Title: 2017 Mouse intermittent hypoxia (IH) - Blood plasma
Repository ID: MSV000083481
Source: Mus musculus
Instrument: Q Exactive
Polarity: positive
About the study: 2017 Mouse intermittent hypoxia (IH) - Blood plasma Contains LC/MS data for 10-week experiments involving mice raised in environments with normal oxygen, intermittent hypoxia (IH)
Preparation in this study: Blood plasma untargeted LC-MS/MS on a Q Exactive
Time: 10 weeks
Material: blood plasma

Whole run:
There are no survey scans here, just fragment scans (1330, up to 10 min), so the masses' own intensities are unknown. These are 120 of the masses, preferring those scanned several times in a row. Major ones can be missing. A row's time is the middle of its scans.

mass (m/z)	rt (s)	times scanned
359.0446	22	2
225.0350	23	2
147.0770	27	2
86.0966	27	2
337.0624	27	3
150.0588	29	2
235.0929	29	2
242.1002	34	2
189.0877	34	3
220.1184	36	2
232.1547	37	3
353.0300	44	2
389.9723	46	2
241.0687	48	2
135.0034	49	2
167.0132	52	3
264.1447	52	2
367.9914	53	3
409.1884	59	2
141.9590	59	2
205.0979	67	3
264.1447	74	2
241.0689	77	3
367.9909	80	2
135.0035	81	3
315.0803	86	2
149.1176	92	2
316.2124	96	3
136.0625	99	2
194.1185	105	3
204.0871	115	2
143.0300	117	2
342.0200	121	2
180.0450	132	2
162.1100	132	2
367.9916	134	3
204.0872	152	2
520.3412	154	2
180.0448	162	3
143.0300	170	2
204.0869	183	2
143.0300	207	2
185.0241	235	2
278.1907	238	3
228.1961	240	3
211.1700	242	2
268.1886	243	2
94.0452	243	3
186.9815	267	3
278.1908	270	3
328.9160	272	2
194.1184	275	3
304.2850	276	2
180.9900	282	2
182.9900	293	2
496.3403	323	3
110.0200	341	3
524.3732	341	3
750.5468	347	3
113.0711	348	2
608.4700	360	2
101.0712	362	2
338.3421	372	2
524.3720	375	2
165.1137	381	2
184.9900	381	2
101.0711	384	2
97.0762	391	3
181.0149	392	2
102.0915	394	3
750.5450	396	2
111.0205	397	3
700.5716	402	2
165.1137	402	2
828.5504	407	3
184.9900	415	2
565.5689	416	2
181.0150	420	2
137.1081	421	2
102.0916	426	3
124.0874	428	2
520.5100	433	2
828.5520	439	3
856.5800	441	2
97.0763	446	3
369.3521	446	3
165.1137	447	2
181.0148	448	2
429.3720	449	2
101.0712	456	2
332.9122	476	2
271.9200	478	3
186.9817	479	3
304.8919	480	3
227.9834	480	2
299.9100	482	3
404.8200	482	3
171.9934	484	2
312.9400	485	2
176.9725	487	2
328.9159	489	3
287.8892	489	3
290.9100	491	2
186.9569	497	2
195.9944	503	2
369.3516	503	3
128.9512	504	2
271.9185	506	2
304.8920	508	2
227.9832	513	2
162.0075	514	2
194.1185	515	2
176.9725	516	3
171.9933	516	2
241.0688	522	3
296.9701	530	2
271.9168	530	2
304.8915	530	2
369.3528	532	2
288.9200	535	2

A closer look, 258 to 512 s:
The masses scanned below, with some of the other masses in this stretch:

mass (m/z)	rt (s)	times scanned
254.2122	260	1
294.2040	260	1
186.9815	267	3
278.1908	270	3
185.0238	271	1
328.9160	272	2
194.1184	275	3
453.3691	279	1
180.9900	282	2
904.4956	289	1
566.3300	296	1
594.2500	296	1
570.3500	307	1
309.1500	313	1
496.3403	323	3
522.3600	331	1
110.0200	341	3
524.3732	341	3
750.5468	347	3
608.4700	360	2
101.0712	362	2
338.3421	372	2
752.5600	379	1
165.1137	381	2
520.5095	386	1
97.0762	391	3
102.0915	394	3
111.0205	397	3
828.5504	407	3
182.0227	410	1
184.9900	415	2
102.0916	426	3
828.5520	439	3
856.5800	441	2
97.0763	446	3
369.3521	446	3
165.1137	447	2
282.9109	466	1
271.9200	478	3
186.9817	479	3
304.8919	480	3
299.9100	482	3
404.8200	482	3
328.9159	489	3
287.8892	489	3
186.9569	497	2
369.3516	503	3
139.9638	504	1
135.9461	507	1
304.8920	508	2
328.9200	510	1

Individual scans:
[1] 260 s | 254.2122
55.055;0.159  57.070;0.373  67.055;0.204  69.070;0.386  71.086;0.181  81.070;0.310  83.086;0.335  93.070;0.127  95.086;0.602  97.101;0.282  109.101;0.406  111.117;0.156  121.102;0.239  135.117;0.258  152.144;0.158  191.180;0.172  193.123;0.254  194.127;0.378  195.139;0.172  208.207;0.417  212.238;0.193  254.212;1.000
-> Ion formula probably C15H28NO2+. This spectrum alone may not be enough to confirm it.
Peaks:
- 55.055 C4H7+ (loss of C11H21NO2)
- 57.070 C4H9+ (loss of C11H19NO2)
- 67.055 C5H7+ (loss of C10H21NO2)
- 69.070 C5H9+ (loss of C10H19NO2)
- 71.086 C5H11+ (loss of C10H17NO2)
- 81.070 C6H9+ (loss of C9H19NO2)
- 83.086 C6H11+ (loss of C9H17NO2)
- 93.070 C7H9+ (loss of C8H19NO2)
- 95.086 C7H11+ (loss of C8H17NO2)
- 97.101 C7H13+ (loss of C8H15NO2)
- 109.101 C8H13+ (loss of C7H15NO2)
- 111.117 C8H15+ (loss of C7H13NO2)
- 121.102 C9H13+ (loss of C6H15NO2)
- 135.117 C10H15+ (loss of C5H13NO2)
- 152.144 C10H18N+ (loss of C5H10O2)
- 191.180 C14H23+ (loss of CH5NO2)
- 195.139 C12H19O2+ (loss of C3H9N)
- 208.207 C14H26N+ (loss of CH2O2)
- 254.212 C15H28NO2+ (precursor)

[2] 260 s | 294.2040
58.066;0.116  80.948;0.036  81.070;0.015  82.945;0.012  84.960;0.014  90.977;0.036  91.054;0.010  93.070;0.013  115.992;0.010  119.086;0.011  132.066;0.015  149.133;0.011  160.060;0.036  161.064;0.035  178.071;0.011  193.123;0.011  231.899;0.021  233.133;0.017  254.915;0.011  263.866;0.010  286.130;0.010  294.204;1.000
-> By mass alone: 132.066 C5H10NO3+, 93.070 C7H9+, 91.054 C7H7+, 81.070 C6H9+, 58.066 C3H8N+. Formula: undetermined. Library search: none.

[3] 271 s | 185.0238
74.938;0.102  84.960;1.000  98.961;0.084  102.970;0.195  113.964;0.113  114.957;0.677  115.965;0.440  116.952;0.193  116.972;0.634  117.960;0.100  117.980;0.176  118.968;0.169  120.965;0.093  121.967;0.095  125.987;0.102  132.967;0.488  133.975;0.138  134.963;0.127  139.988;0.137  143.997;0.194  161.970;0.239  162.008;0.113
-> Reads as inorganic or metal-containing ion.

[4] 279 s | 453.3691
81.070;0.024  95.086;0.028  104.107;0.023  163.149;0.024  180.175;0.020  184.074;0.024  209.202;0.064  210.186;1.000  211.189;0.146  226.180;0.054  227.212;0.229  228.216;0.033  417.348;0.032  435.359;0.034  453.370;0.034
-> Ion formula probably C26H49N2O4+.
Peaks:
- 209.202 C13H25N2+
- 210.186 C13H24NO+
- 226.180 C13H24NO2+
- 227.212 C13H27N2O+
- 453.370 C26H49N2O4+ (precursor)

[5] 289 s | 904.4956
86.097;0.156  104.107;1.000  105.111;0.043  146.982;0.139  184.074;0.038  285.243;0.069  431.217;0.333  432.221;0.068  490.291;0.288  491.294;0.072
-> By mass alone: 104.107 C5H14NO+, 86.097 C5H12N+. Often a marker: 104.107 (choline); isomers are possible. Formula: undetermined. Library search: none.

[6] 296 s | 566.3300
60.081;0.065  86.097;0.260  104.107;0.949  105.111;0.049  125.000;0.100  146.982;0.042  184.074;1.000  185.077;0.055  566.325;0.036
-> A weak lead: LPC 22:7, C30H48NO7P, [M+H]+.
Peaks:
- 60.081 C3H10N+
- 86.097 C5H12N+
- 104.107 C5H14NO+
- 125.000 C2H6O4P+
- 184.074 C5H15NO4P+
- 566.325 C30H49NO7P+ (precursor)

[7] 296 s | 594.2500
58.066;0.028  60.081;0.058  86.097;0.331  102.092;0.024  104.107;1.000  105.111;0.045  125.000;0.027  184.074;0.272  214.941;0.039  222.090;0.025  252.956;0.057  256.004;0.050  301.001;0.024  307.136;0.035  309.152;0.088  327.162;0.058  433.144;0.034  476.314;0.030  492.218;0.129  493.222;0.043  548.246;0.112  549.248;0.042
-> Losses from the precursor: CH2O2 to 548.246. By mass alone: 104.107 C5H14NO+, 86.097 C5H12N+, 60.081 C3H10N+. Often a marker: 104.107 (choline); isomers are possible. Formula candidates: C31H42ClKN3O4+ 0.40. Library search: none.

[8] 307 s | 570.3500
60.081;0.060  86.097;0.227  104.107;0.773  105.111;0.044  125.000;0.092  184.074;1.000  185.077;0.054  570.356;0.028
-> By mass alone: 104.107 C5H14NO+, 86.097 C5H12N+, 60.081 C3H10N+. Often a marker: 104.107 (choline); isomers are possible. Formula: undetermined. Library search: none.

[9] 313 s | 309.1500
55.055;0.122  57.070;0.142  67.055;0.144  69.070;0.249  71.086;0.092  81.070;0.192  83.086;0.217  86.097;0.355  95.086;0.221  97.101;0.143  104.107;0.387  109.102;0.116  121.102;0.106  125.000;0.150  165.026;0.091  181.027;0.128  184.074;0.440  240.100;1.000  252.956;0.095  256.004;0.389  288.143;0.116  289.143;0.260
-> Losses from the precursor: HF to 289.143. By mass alone: 121.102 C9H13+, 109.102 C8H13+, 104.107 C5H14NO+, 97.101 C7H13+, 95.086 C7H11+, 86.097 C5H12N+, 83.086 C6H11+, 81.070 C6H9+, 71.086 C5H11+, 69.070 C5H9+, 67.055 C5H7+, 57.070 C4H9+, 55.055 C4H7+. Often a marker: 104.107 (choline); isomers are possible. Formula: undetermined. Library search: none.

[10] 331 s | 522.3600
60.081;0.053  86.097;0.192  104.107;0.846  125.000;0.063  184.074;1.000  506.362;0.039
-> Ion formula probably C26H53NO7P+. Class: Glycerophospholipids. This scan alone may not settle the call.
Peaks:
- 60.081 C3H10N+
- 86.097 C5H12N+
- 104.107 C5H14NO+
- 125.000 C2H6O4P+
- 184.074 C5H15NO4P+

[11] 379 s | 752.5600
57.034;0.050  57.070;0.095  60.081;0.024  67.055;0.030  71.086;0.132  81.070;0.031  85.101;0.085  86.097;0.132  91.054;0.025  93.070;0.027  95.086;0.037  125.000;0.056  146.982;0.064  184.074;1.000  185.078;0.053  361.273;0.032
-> Ion C43H79NO7P+, likely [M+H]+ of C43H78NO7P; structure open. Class: Glycerophospholipids. This scan alone may not settle the call.
Peaks:
- 57.034 C3H5O+
- 57.070 C4H9+
- 71.086 C5H11+
- 85.101 C6H13+
- 86.097 C5H12N+
- 125.000 C2H6O4P+
- 184.074 C5H15NO4P+

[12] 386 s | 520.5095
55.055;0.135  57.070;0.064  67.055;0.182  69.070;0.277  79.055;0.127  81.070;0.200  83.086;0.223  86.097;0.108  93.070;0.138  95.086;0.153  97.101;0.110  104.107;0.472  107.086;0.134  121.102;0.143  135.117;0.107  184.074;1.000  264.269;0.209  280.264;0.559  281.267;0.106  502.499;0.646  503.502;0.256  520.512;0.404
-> Losses from the precursor: H2O to 502.499. By mass alone: 135.117 C10H15+, 121.102 C9H13+, 107.086 C8H11+, 104.107 C5H14NO+, 97.101 C7H13+, 95.086 C7H11+, 93.070 C7H9+, 86.097 C5H12N+, 83.086 C6H11+, 81.070 C6H9+, 79.055 C6H7+, 69.070 C5H9+, 67.055 C5H7+, 57.070 C4H9+, 55.055 C4H7+. Often a marker: 104.107 (choline); isomers are possible. Formula: undetermined. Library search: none.

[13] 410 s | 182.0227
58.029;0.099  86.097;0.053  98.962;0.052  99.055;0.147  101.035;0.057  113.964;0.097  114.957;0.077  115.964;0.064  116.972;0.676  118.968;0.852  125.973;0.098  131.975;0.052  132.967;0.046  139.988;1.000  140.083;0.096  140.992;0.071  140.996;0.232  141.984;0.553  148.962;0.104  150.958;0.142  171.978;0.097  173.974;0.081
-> Reads as inorganic or metal-containing ion.

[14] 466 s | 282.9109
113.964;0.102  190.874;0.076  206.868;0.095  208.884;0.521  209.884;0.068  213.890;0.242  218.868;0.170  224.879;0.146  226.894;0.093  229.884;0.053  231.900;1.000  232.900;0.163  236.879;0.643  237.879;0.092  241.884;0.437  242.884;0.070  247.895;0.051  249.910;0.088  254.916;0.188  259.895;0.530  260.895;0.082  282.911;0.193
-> Reads as inorganic or metal-containing ion.

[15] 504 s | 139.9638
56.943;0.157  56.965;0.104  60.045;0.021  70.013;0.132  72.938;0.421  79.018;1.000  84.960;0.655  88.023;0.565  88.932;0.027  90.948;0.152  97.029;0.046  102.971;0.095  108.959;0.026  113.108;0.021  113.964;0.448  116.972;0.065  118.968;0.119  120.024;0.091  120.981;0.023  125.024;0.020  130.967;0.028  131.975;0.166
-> Reads as inorganic or metal-containing ion. This scan alone may not settle the call.

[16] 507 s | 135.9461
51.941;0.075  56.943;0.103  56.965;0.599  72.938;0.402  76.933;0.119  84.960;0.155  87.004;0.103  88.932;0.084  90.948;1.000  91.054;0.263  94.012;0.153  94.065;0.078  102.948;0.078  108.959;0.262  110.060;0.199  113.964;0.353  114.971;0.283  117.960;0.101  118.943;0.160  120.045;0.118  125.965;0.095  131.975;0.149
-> Reads as inorganic or metal-containing ion.

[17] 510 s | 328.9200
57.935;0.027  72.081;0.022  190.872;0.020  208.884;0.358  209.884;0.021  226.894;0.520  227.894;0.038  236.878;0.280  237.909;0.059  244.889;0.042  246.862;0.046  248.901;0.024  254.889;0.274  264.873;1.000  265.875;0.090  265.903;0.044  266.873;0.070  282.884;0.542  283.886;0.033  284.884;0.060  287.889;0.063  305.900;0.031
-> Reads as inorganic or metal-containing ion.

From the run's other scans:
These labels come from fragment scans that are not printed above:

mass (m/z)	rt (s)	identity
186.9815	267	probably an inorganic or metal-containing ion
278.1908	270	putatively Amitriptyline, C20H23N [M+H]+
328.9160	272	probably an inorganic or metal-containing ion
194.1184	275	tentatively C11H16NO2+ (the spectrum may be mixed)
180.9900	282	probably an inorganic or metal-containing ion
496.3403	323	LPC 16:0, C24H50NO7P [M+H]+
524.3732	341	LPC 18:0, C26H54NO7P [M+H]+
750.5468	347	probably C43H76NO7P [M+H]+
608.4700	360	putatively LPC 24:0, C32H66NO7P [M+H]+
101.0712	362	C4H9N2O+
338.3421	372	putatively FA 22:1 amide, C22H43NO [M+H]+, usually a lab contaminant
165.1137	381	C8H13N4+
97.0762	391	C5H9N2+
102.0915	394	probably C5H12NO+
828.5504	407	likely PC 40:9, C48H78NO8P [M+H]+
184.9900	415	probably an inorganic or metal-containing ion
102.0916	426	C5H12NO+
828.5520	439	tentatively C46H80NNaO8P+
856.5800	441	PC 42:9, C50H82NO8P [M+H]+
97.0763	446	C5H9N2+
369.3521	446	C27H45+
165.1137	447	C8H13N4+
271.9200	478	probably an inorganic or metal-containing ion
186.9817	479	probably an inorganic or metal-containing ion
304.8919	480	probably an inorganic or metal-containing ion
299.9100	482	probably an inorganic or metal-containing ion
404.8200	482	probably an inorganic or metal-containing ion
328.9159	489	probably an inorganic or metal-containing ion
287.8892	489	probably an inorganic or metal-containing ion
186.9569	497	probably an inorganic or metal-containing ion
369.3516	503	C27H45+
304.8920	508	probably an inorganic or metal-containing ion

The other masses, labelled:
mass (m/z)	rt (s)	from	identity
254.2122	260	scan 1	tentatively C15H28NO2+
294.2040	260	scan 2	unlabelled
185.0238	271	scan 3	probably an inorganic or metal-containing ion
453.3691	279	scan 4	tentatively C26H49N2O4+
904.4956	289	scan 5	unlabelled
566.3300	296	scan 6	tentatively LPC 22:7, C30H48NO7P [M+H]+
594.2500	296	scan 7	unlabelled
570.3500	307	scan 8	unlabelled
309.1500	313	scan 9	unlabelled
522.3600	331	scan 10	tentatively C26H53NO7P+
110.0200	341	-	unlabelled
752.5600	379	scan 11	probably C43H78NO7P [M+H]+
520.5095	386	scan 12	unlabelled
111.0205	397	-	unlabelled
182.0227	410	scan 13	probably an inorganic or metal-containing ion
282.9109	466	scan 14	probably an inorganic or metal-containing ion
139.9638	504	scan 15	probably an inorganic or metal-containing ion
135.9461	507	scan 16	probably an inorganic or metal-containing ion
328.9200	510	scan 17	probably an inorganic or metal-containing ion